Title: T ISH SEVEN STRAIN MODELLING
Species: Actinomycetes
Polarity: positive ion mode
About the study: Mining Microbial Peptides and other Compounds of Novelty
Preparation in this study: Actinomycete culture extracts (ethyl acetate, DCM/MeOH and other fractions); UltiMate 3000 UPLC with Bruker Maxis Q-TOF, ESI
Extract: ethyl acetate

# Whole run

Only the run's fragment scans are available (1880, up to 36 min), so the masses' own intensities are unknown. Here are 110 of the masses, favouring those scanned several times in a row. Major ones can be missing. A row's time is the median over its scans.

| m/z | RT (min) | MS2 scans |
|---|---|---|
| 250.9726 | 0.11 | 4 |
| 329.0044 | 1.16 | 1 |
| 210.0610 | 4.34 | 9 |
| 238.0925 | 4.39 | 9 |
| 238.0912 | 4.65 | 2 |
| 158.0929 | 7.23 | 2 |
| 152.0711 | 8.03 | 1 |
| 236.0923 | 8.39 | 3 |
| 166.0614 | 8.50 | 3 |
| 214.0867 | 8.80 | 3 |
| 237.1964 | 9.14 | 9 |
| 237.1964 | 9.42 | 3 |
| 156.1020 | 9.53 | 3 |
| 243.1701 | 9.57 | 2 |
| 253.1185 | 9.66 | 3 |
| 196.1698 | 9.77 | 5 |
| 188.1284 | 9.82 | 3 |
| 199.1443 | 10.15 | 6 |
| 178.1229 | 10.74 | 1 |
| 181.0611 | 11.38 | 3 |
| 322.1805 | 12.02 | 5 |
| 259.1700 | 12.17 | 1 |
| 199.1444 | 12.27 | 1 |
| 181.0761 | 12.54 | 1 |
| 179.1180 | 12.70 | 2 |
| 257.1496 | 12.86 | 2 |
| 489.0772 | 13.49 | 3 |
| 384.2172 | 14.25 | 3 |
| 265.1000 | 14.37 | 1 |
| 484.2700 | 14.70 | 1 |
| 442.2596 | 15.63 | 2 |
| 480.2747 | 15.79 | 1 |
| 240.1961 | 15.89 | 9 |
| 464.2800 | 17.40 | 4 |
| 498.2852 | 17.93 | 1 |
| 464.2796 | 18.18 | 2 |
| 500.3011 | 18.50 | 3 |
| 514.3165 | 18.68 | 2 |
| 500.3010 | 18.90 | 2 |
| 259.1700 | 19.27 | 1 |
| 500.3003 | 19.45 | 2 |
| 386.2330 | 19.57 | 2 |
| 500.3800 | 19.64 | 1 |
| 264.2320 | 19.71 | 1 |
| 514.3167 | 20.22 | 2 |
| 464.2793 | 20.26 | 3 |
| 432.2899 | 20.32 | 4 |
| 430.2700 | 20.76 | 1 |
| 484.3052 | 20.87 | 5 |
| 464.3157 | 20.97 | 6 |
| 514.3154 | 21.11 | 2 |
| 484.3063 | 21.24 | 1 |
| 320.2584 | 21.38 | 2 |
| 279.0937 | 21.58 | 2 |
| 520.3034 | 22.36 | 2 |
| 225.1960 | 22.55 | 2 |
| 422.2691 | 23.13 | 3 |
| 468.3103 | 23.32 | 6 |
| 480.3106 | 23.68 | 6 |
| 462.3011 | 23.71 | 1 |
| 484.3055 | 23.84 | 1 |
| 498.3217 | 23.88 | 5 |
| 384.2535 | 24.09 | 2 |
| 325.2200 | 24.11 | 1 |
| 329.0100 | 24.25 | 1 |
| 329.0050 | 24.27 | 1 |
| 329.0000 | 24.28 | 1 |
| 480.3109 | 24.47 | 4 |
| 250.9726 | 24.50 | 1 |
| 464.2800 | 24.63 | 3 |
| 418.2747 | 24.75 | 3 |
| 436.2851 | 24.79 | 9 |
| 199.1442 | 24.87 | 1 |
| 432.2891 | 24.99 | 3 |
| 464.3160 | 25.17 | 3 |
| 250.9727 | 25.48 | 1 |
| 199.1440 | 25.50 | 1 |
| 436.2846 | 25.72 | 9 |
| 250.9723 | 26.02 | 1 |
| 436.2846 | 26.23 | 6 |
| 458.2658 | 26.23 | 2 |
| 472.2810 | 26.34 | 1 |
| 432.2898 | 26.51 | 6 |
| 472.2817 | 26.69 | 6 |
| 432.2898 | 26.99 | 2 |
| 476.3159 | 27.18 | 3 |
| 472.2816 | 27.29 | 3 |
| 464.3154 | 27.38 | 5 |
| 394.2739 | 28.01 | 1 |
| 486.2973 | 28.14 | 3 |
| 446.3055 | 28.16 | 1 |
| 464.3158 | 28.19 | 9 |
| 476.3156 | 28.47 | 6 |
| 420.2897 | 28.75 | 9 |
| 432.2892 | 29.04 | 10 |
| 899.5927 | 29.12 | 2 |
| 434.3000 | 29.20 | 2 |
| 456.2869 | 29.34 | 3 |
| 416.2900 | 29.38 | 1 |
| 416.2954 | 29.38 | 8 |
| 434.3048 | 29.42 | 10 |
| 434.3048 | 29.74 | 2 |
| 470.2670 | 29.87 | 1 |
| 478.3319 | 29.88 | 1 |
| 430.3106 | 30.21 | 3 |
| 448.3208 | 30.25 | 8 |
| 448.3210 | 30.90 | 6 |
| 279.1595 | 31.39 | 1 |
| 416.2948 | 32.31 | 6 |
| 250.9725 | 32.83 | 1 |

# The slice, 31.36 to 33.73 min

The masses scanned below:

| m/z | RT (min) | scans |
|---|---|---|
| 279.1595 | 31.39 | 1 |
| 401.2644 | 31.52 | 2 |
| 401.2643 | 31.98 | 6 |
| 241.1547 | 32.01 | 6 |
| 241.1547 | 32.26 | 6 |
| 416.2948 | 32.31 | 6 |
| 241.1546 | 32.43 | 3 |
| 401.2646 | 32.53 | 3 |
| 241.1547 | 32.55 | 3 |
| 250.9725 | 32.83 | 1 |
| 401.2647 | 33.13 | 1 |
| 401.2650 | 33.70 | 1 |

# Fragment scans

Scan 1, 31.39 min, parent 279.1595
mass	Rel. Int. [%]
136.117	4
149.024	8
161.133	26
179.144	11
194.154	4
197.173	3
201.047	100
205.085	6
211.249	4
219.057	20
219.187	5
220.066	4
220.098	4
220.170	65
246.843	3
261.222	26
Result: Best ion formula, uncertain: C16H23O4+. Some main peaks are unassigned, so the spectrum may be mixed.

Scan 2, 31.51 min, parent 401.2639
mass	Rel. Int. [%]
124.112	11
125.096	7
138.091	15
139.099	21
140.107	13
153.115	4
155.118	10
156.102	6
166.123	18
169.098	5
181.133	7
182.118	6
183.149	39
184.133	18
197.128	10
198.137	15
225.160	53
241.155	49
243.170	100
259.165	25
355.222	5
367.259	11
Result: Ion C20H37N2O6+, likely [M+H]+ of C20H36N2O6; structure open.
Peak formulas, by exact mass:
  355.222 = C18H31N2O5+ (loss of C2H6O)
  259.165 = C12H23N2O4+
  243.170 = C12H23N2O3+
  241.155 = C12H21N2O3+
  225.160 = C12H21N2O2+
  197.128 = C10H17N2O2+
  184.133 = C10H18NO2+
  183.149 = C10H19N2O+
  182.118 = C10H16NO2+
  181.133 = C10H17N2O+
  169.098 = C8H13N2O2+
  166.123 = C10H16NO+
  156.102 = C8H14NO2+
  155.118 = C8H15N2O+
  140.107 = C8H14NO+
  138.091 = C8H12NO+
  125.096 = C8H13O+
  124.112 = C8H14N+

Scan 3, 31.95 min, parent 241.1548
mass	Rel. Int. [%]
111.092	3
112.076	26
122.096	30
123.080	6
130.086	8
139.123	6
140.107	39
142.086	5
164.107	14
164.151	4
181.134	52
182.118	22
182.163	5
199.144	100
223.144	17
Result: Ion formula C12H21N2O3+; adduct and structure open.
Peak formulas, by exact mass:
  223.144 = C12H19N2O2+ (loss of H2O)
  199.144 = C10H19N2O2+ (loss of C2H2O)
  182.118 = C10H16NO2+ (loss of C2H5NO)
  181.134 = C10H17N2O+ (loss of C2H4O2)
  164.107 = C10H14NO+ (loss of C2H7NO2)
  142.086 = C7H12NO2+ (loss of C5H9NO)
  140.107 = C8H14NO+
  139.123 = C8H15N2+
  130.086 = C6H12NO2+
  123.080 = C8H11O+
  122.096 = C8H12N+
  112.076 = C6H10NO+

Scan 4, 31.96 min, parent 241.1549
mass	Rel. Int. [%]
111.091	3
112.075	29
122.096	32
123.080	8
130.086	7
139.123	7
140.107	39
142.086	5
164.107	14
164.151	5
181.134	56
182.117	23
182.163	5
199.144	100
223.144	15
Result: Ion formula C12H21N2O3+; adduct and structure open.
Peak formulas, by exact mass:
  223.144 = C12H19N2O2+ (loss of H2O)
  199.144 = C10H19N2O2+ (loss of C2H2O)
  182.117 = C10H16NO2+ (loss of C2H5NO)
  181.134 = C10H17N2O+ (loss of C2H4O2)
  164.107 = C10H14NO+ (loss of C2H7NO2)
  142.086 = C7H12NO2+ (loss of C5H9NO)
  140.107 = C8H14NO+
  139.123 = C8H15N2+
  130.086 = C6H12NO2+
  123.080 = C8H11O+
  122.096 = C8H12N+
  112.075 = C6H10NO+

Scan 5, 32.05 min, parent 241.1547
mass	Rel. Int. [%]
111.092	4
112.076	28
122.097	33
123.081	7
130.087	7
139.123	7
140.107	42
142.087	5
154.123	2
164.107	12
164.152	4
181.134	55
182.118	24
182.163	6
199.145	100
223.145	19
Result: Ion formula C12H21N2O3+; adduct and structure open.
Peak formulas, by exact mass:
  223.145 = C12H19N2O2+ (loss of H2O)
  199.145 = C10H19N2O2+ (loss of C2H2O)
  182.118 = C10H16NO2+ (loss of C2H5NO)
  181.134 = C10H17N2O+ (loss of C2H4O2)
  164.107 = C10H14NO+ (loss of C2H7NO2)
  142.087 = C7H12NO2+ (loss of C5H9NO)
  140.107 = C8H14NO+
  139.123 = C8H15N2+
  130.087 = C6H12NO2+
  123.081 = C8H11O+
  122.097 = C8H12N+
  112.076 = C6H10NO+

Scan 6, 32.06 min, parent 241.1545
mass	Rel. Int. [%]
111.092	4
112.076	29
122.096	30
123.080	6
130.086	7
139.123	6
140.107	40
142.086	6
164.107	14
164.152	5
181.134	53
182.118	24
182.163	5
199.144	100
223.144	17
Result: Ion formula C12H21N2O3+; adduct and structure open.
Peak formulas, by exact mass:
  223.144 = C12H19N2O2+ (loss of H2O)
  199.144 = C10H19N2O2+ (loss of C2H2O)
  182.118 = C10H16NO2+ (loss of C2H5NO)
  181.134 = C10H17N2O+ (loss of C2H4O2)
  164.107 = C10H14NO+ (loss of C2H7NO2)
  142.086 = C7H12NO2+ (loss of C5H9NO)
  140.107 = C8H14NO+
  139.123 = C8H15N2+
  130.086 = C6H12NO2+
  123.080 = C8H11O+
  122.096 = C8H12N+
  112.076 = C6H10NO+

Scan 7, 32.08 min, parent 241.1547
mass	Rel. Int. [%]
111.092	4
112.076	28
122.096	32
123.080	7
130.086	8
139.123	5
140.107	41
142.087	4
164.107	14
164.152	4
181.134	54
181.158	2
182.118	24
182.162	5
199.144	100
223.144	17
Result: Ion formula C12H21N2O3+; adduct and structure open.
Peak formulas, by exact mass:
  223.144 = C12H19N2O2+ (loss of H2O)
  199.144 = C10H19N2O2+ (loss of C2H2O)
  182.118 = C10H16NO2+ (loss of C2H5NO)
  181.134 = C10H17N2O+ (loss of C2H4O2)
  164.107 = C10H14NO+ (loss of C2H7NO2)
  142.087 = C7H12NO2+ (loss of C5H9NO)
  140.107 = C8H14NO+
  139.123 = C8H15N2+
  130.086 = C6H12NO2+
  123.080 = C8H11O+
  122.096 = C8H12N+
  112.076 = C6H10NO+

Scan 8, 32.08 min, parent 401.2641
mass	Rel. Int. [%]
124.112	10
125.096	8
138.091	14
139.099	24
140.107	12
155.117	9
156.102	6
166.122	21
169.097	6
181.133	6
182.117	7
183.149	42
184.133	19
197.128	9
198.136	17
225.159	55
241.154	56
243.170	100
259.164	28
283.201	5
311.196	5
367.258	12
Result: Ion C20H37N2O6+, likely [M+H]+ of C20H36N2O6; structure open.
Peak formulas, by exact mass:
  311.196 = C16H27N2O4+ (loss of C4H10O2)
  283.201 = C15H27N2O3+
  259.164 = C12H23N2O4+
  243.170 = C12H23N2O3+
  241.154 = C12H21N2O3+
  225.159 = C12H21N2O2+
  197.128 = C10H17N2O2+
  184.133 = C10H18NO2+
  183.149 = C10H19N2O+
  182.117 = C10H16NO2+
  181.133 = C10H17N2O+
  169.097 = C8H13N2O2+
  166.122 = C10H16NO+
  156.102 = C8H14NO2+
  155.117 = C8H15N2O+
  140.107 = C8H14NO+
  138.091 = C8H12NO+
  125.096 = C8H13O+
  124.112 = C8H14N+

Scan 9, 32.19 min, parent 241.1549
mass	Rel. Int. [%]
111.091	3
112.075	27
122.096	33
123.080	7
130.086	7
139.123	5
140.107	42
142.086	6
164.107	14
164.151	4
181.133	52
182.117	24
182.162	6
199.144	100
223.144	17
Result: Ion formula C12H21N2O3+; adduct and structure open.
Peak formulas, by exact mass:
  223.144 = C12H19N2O2+ (loss of H2O)
  199.144 = C10H19N2O2+ (loss of C2H2O)
  182.117 = C10H16NO2+ (loss of C2H5NO)
  181.133 = C10H17N2O+ (loss of C2H4O2)
  164.107 = C10H14NO+ (loss of C2H7NO2)
  142.086 = C7H12NO2+ (loss of C5H9NO)
  140.107 = C8H14NO+
  139.123 = C8H15N2+
  130.086 = C6H12NO2+
  123.080 = C8H11O+
  122.096 = C8H12N+
  112.075 = C6H10NO+

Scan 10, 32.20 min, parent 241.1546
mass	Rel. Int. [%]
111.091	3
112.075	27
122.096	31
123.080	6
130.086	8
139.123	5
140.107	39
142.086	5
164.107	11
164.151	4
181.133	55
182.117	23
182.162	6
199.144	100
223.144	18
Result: Ion formula C12H21N2O3+; adduct and structure open.
Peak formulas, by exact mass:
  223.144 = C12H19N2O2+ (loss of H2O)
  199.144 = C10H19N2O2+ (loss of C2H2O)
  182.117 = C10H16NO2+ (loss of C2H5NO)
  181.133 = C10H17N2O+ (loss of C2H4O2)
  164.107 = C10H14NO+ (loss of C2H7NO2)
  142.086 = C7H12NO2+ (loss of C5H9NO)
  140.107 = C8H14NO+
  139.123 = C8H15N2+
  130.086 = C6H12NO2+
  123.080 = C8H11O+
  122.096 = C8H12N+
  112.075 = C6H10NO+

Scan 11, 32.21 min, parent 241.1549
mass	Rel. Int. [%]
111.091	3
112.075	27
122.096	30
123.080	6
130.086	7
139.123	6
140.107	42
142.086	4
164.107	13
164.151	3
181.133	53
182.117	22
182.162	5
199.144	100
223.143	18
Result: Ion formula C12H21N2O3+; adduct and structure open.
Peak formulas, by exact mass:
  223.143 = C12H19N2O2+ (loss of H2O)
  199.144 = C10H19N2O2+ (loss of C2H2O)
  182.117 = C10H16NO2+ (loss of C2H5NO)
  181.133 = C10H17N2O+ (loss of C2H4O2)
  164.107 = C10H14NO+ (loss of C2H7NO2)
  142.086 = C7H12NO2+ (loss of C5H9NO)
  140.107 = C8H14NO+
  139.123 = C8H15N2+
  130.086 = C6H12NO2+
  123.080 = C8H11O+
  122.096 = C8H12N+
  112.075 = C6H10NO+

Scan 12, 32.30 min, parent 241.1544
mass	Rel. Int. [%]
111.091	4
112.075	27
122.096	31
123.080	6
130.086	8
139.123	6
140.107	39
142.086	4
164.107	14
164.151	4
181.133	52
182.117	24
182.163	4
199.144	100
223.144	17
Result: Ion C12H21N2O3+, likely [M+H]+ of C12H20N2O3; structure open.
Peak formulas, by exact mass:
  223.144 = C12H19N2O2+ (loss of H2O)
  199.144 = C10H19N2O2+ (loss of C2H2O)
  182.117 = C10H16NO2+ (loss of C2H5NO)
  181.133 = C10H17N2O+ (loss of C2H4O2)
  164.107 = C10H14NO+ (loss of C2H7NO2)
  142.086 = C7H12NO2+ (loss of C5H9NO)
  140.107 = C8H14NO+
  139.123 = C8H15N2+
  130.086 = C6H12NO2+
  123.080 = C8H11O+
  122.096 = C8H12N+
  112.075 = C6H10NO+

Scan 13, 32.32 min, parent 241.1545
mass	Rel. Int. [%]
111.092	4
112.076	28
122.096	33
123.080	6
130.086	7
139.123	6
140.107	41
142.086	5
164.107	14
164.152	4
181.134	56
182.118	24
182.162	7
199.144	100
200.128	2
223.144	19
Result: Ion C12H21N2O3+, likely [M+H]+ of C12H20N2O3; structure open.
Peak formulas, by exact mass:
  223.144 = C12H19N2O2+ (loss of H2O)
  199.144 = C10H19N2O2+ (loss of C2H2O)
  182.118 = C10H16NO2+ (loss of C2H5NO)
  181.134 = C10H17N2O+ (loss of C2H4O2)
  164.107 = C10H14NO+ (loss of C2H7NO2)
  142.086 = C7H12NO2+ (loss of C5H9NO)
  140.107 = C8H14NO+
  139.123 = C8H15N2+
  130.086 = C6H12NO2+
  123.080 = C8H11O+
  122.096 = C8H12N+
  112.076 = C6H10NO+

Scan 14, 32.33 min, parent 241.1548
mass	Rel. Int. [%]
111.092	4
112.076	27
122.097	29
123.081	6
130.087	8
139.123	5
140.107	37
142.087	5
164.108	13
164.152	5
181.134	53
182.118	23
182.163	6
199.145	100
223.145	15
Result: Ion C12H21N2O3+, likely [M+H]+ of C12H20N2O3; structure open.
Peak formulas, by exact mass:
  223.145 = C12H19N2O2+ (loss of H2O)
  199.145 = C10H19N2O2+ (loss of C2H2O)
  182.118 = C10H16NO2+ (loss of C2H5NO)
  181.134 = C10H17N2O+ (loss of C2H4O2)
  164.108 = C10H14NO+ (loss of C2H7NO2)
  142.087 = C7H12NO2+ (loss of C5H9NO)
  140.107 = C8H14NO+
  139.123 = C8H15N2+
  130.087 = C6H12NO2+
  123.081 = C8H11O+
  122.097 = C8H12N+
  112.076 = C6H10NO+

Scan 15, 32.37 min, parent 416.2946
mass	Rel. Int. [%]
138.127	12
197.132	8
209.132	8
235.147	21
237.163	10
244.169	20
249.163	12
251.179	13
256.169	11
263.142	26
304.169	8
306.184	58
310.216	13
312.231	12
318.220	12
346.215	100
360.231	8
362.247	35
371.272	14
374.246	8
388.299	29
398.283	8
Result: Best ion formula, uncertain: C29H38NO+.
Peak formulas, by exact mass:
  398.283 = C29H36N+ (loss of H2O)
  388.299 = C28H38N+ (loss of CO)
  374.246 = C26H32NO+ (loss of C3H6)
  371.272 = C28H35+ (loss of CH3NO)
  362.247 = C25H32NO+ (loss of C4H6)
  360.231 = C25H30NO+ (loss of C4H8)
  346.215 = C24H28NO+ (loss of C5H10)
  318.220 = C23H28N+ (loss of C6H10O)
  312.231 = C21H30NO+
  310.216 = C21H28NO+
  306.184 = C21H24NO+
  304.169 = C21H22NO+
  263.142 = C19H19O+
  256.169 = C17H22NO+
  251.179 = C19H23+
  249.163 = C19H21+
  244.169 = C16H22NO+
  237.163 = C18H21+
  235.147 = C18H19+
  209.132 = C16H17+
  197.132 = C15H17+
  138.127 = C9H16N+

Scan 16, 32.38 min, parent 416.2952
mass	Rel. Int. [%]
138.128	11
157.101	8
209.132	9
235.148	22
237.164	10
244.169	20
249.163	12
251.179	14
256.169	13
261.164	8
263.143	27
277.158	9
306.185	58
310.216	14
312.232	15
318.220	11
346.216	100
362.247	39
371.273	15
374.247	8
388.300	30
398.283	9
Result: Best ion formula, uncertain: C29H38NO+.
Peak formulas, by exact mass:
  398.283 = C29H36N+ (loss of H2O)
  388.300 = C28H38N+ (loss of CO)
  374.247 = C26H32NO+ (loss of C3H6)
  371.273 = C28H35+ (loss of CH3NO)
  362.247 = C25H32NO+ (loss of C4H6)
  346.216 = C24H28NO+ (loss of C5H10)
  318.220 = C23H28N+ (loss of C6H10O)
  312.232 = C21H30NO+
  310.216 = C21H28NO+
  306.185 = C21H24NO+
  277.158 = C20H21O+
  263.143 = C19H19O+
  261.164 = C20H21+
  256.169 = C17H22NO+
  251.179 = C19H23+
  249.163 = C19H21+
  244.169 = C16H22NO+
  237.164 = C18H21+
  235.148 = C18H19+
  209.132 = C16H17+
  157.101 = C12H13+
  138.128 = C9H16N+

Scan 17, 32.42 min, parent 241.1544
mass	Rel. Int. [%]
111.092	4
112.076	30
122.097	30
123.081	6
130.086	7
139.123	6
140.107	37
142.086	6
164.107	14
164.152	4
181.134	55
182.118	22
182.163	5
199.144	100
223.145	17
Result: Ion C12H21N2O3+, likely [M+H]+ of C12H20N2O3; structure open.
Peak formulas, by exact mass:
  223.145 = C12H19N2O2+ (loss of H2O)
  199.144 = C10H19N2O2+ (loss of C2H2O)
  182.118 = C10H16NO2+ (loss of C2H5NO)
  181.134 = C10H17N2O+ (loss of C2H4O2)
  164.107 = C10H14NO+ (loss of C2H7NO2)
  142.086 = C7H12NO2+ (loss of C5H9NO)
  140.107 = C8H14NO+
  139.123 = C8H15N2+
  130.086 = C6H12NO2+
  123.081 = C8H11O+
  122.097 = C8H12N+
  112.076 = C6H10NO+

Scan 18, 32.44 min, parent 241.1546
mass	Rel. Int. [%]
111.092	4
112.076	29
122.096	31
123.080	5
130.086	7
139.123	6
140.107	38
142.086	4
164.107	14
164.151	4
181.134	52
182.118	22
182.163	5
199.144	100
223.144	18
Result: Ion formula C12H21N2O3+; adduct and structure open.
Peak formulas, by exact mass:
  223.144 = C12H19N2O2+ (loss of H2O)
  199.144 = C10H19N2O2+ (loss of C2H2O)
  182.118 = C10H16NO2+ (loss of C2H5NO)
  181.134 = C10H17N2O+ (loss of C2H4O2)
  164.107 = C10H14NO+ (loss of C2H7NO2)
  140.107 = C8H14NO+
  139.123 = C8H15N2+
  130.086 = C6H12NO2+
  123.080 = C8H11O+
  122.096 = C8H12N+
  112.076 = C6H10NO+

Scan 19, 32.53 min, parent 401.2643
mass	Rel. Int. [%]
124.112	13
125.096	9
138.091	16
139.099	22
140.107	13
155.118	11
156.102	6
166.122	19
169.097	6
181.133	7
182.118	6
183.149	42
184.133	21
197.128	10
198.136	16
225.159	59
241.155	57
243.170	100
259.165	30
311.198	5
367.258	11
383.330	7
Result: Ion C20H37N2O6+, likely [M+H]+ of C20H36N2O6; structure open.
Peak formulas, by exact mass:
  311.198 = C16H27N2O4+ (loss of C4H10O2)
  259.165 = C12H23N2O4+
  243.170 = C12H23N2O3+
  241.155 = C12H21N2O3+
  225.159 = C12H21N2O2+
  197.128 = C10H17N2O2+
  184.133 = C10H18NO2+
  183.149 = C10H19N2O+
  182.118 = C10H16NO2+
  181.133 = C10H17N2O+
  169.097 = C8H13N2O2+
  166.122 = C10H16NO+
  156.102 = C8H14NO2+
  155.118 = C8H15N2O+
  140.107 = C8H14NO+
  138.091 = C8H12NO+
  125.096 = C8H13O+
  124.112 = C8H14N+

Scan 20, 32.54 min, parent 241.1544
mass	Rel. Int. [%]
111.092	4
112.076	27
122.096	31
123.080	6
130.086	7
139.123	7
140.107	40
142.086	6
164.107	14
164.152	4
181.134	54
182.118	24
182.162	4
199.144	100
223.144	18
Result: Ion formula C12H21N2O3+; adduct and structure open.
Peak formulas, by exact mass:
  223.144 = C12H19N2O2+ (loss of H2O)
  199.144 = C10H19N2O2+ (loss of C2H2O)
  182.118 = C10H16NO2+ (loss of C2H5NO)
  181.134 = C10H17N2O+ (loss of C2H4O2)
  164.107 = C10H14NO+ (loss of C2H7NO2)
  142.086 = C7H12NO2+ (loss of C5H9NO)
  140.107 = C8H14NO+
  139.123 = C8H15N2+
  130.086 = C6H12NO2+
  123.080 = C8H11O+
  122.096 = C8H12N+
  112.076 = C6H10NO+

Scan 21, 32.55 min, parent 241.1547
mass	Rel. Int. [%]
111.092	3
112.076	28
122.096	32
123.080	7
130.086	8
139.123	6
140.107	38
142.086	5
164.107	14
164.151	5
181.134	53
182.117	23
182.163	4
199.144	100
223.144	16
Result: Ion formula C12H21N2O3+; adduct and structure open.
Peak formulas, by exact mass:
  223.144 = C12H19N2O2+ (loss of H2O)
  199.144 = C10H19N2O2+ (loss of C2H2O)
  182.117 = C10H16NO2+ (loss of C2H5NO)
  181.134 = C10H17N2O+ (loss of C2H4O2)
  164.107 = C10H14NO+ (loss of C2H7NO2)
  142.086 = C7H12NO2+ (loss of C5H9NO)
  140.107 = C8H14NO+
  139.123 = C8H15N2+
  130.086 = C6H12NO2+
  123.080 = C8H11O+
  122.096 = C8H12N+
  112.076 = C6H10NO+

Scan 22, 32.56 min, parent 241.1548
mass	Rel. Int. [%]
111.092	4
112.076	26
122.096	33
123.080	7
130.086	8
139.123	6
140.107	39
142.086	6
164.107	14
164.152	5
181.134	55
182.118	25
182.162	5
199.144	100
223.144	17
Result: Ion formula C12H21N2O3+; adduct and structure open.
Peak formulas, by exact mass:
  223.144 = C12H19N2O2+ (loss of H2O)
  199.144 = C10H19N2O2+ (loss of C2H2O)
  182.118 = C10H16NO2+ (loss of C2H5NO)
  181.134 = C10H17N2O+ (loss of C2H4O2)
  164.107 = C10H14NO+ (loss of C2H7NO2)
  142.086 = C7H12NO2+ (loss of C5H9NO)
  140.107 = C8H14NO+
  139.123 = C8H15N2+
  130.086 = C6H12NO2+
  123.080 = C8H11O+
  122.096 = C8H12N+
  112.076 = C6H10NO+

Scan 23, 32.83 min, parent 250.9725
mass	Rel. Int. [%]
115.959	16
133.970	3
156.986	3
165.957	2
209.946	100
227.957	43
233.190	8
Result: Reads as inorganic or metal-containing ion.

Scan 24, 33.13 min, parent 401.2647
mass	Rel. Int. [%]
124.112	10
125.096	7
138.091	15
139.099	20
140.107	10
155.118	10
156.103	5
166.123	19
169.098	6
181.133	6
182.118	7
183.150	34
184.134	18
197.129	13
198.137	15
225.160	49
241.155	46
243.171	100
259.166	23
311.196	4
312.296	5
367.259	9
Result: Ion C20H37N2O6+, likely [M+H]+ of C20H36N2O6; structure open.
Peak formulas, by exact mass:
  259.166 = C12H23N2O4+
  243.171 = C12H23N2O3+
  241.155 = C12H21N2O3+
  225.160 = C12H21N2O2+
  197.129 = C10H17N2O2+
  184.134 = C10H18NO2+
  183.150 = C10H19N2O+
  182.118 = C10H16NO2+
  181.133 = C10H17N2O+
  169.098 = C8H13N2O2+
  166.123 = C10H16NO+
  156.103 = C8H14NO2+
  155.118 = C8H15N2O+
  140.107 = C8H14NO+
  138.091 = C8H12NO+
  125.096 = C8H13O+
  124.112 = C8H14N+

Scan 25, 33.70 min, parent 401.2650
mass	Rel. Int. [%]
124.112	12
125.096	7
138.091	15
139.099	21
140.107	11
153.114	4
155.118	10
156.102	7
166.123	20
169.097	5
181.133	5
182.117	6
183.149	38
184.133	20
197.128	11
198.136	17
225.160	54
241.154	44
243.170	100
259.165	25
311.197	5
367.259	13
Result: Ion C20H37N2O6+, likely [M+H]+ of C20H36N2O6; structure open.
Peak formulas, by exact mass:
  311.197 = C16H27N2O4+ (loss of C4H10O2)
  259.165 = C12H23N2O4+
  243.170 = C12H23N2O3+
  241.154 = C12H21N2O3+
  225.160 = C12H21N2O2+
  197.128 = C10H17N2O2+
  184.133 = C10H18NO2+
  183.149 = C10H19N2O+
  182.117 = C10H16NO2+
  181.133 = C10H17N2O+
  169.097 = C8H13N2O2+
  166.123 = C10H16NO+
  156.102 = C8H14NO2+
  155.118 = C8H15N2O+
  140.107 = C8H14NO+
  138.091 = C8H12NO+
  125.096 = C8H13O+
  124.112 = C8H14N+

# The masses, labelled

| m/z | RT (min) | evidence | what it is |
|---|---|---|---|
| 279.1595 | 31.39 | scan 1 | tentatively C16H23O4+ (the spectrum may be mixed) |
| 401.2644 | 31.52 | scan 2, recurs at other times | probably C20H36N2O6 [M+H]+ (perhaps background, or a peak's tail) |
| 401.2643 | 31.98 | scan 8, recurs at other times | probably C20H36N2O6 [M+H]+ (perhaps background, or a peak's tail) |
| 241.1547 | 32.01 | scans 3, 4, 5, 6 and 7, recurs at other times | C12H21N2O3+ (perhaps background, or a peak's tail) |
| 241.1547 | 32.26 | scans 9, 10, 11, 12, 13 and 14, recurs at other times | probably C12H20N2O3 [M+H]+ (perhaps background, or a peak's tail) |
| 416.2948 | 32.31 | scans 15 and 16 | tentatively C29H38NO+ |
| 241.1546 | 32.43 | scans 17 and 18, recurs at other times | probably C12H20N2O3 [M+H]+ (perhaps background, or a peak's tail) |
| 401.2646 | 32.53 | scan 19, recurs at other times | probably C20H36N2O6 [M+H]+ (perhaps background, or a peak's tail) |
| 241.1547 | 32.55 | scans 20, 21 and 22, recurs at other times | C12H21N2O3+ (perhaps background, or a peak's tail) |
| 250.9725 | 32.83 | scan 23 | probably an inorganic or metal-containing ion |
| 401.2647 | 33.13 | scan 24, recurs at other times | probably C20H36N2O6 [M+H]+ (perhaps background, or a peak's tail) |
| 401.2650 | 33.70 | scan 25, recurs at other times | probably C20H36N2O6 [M+H]+ (perhaps background, or a peak's tail) |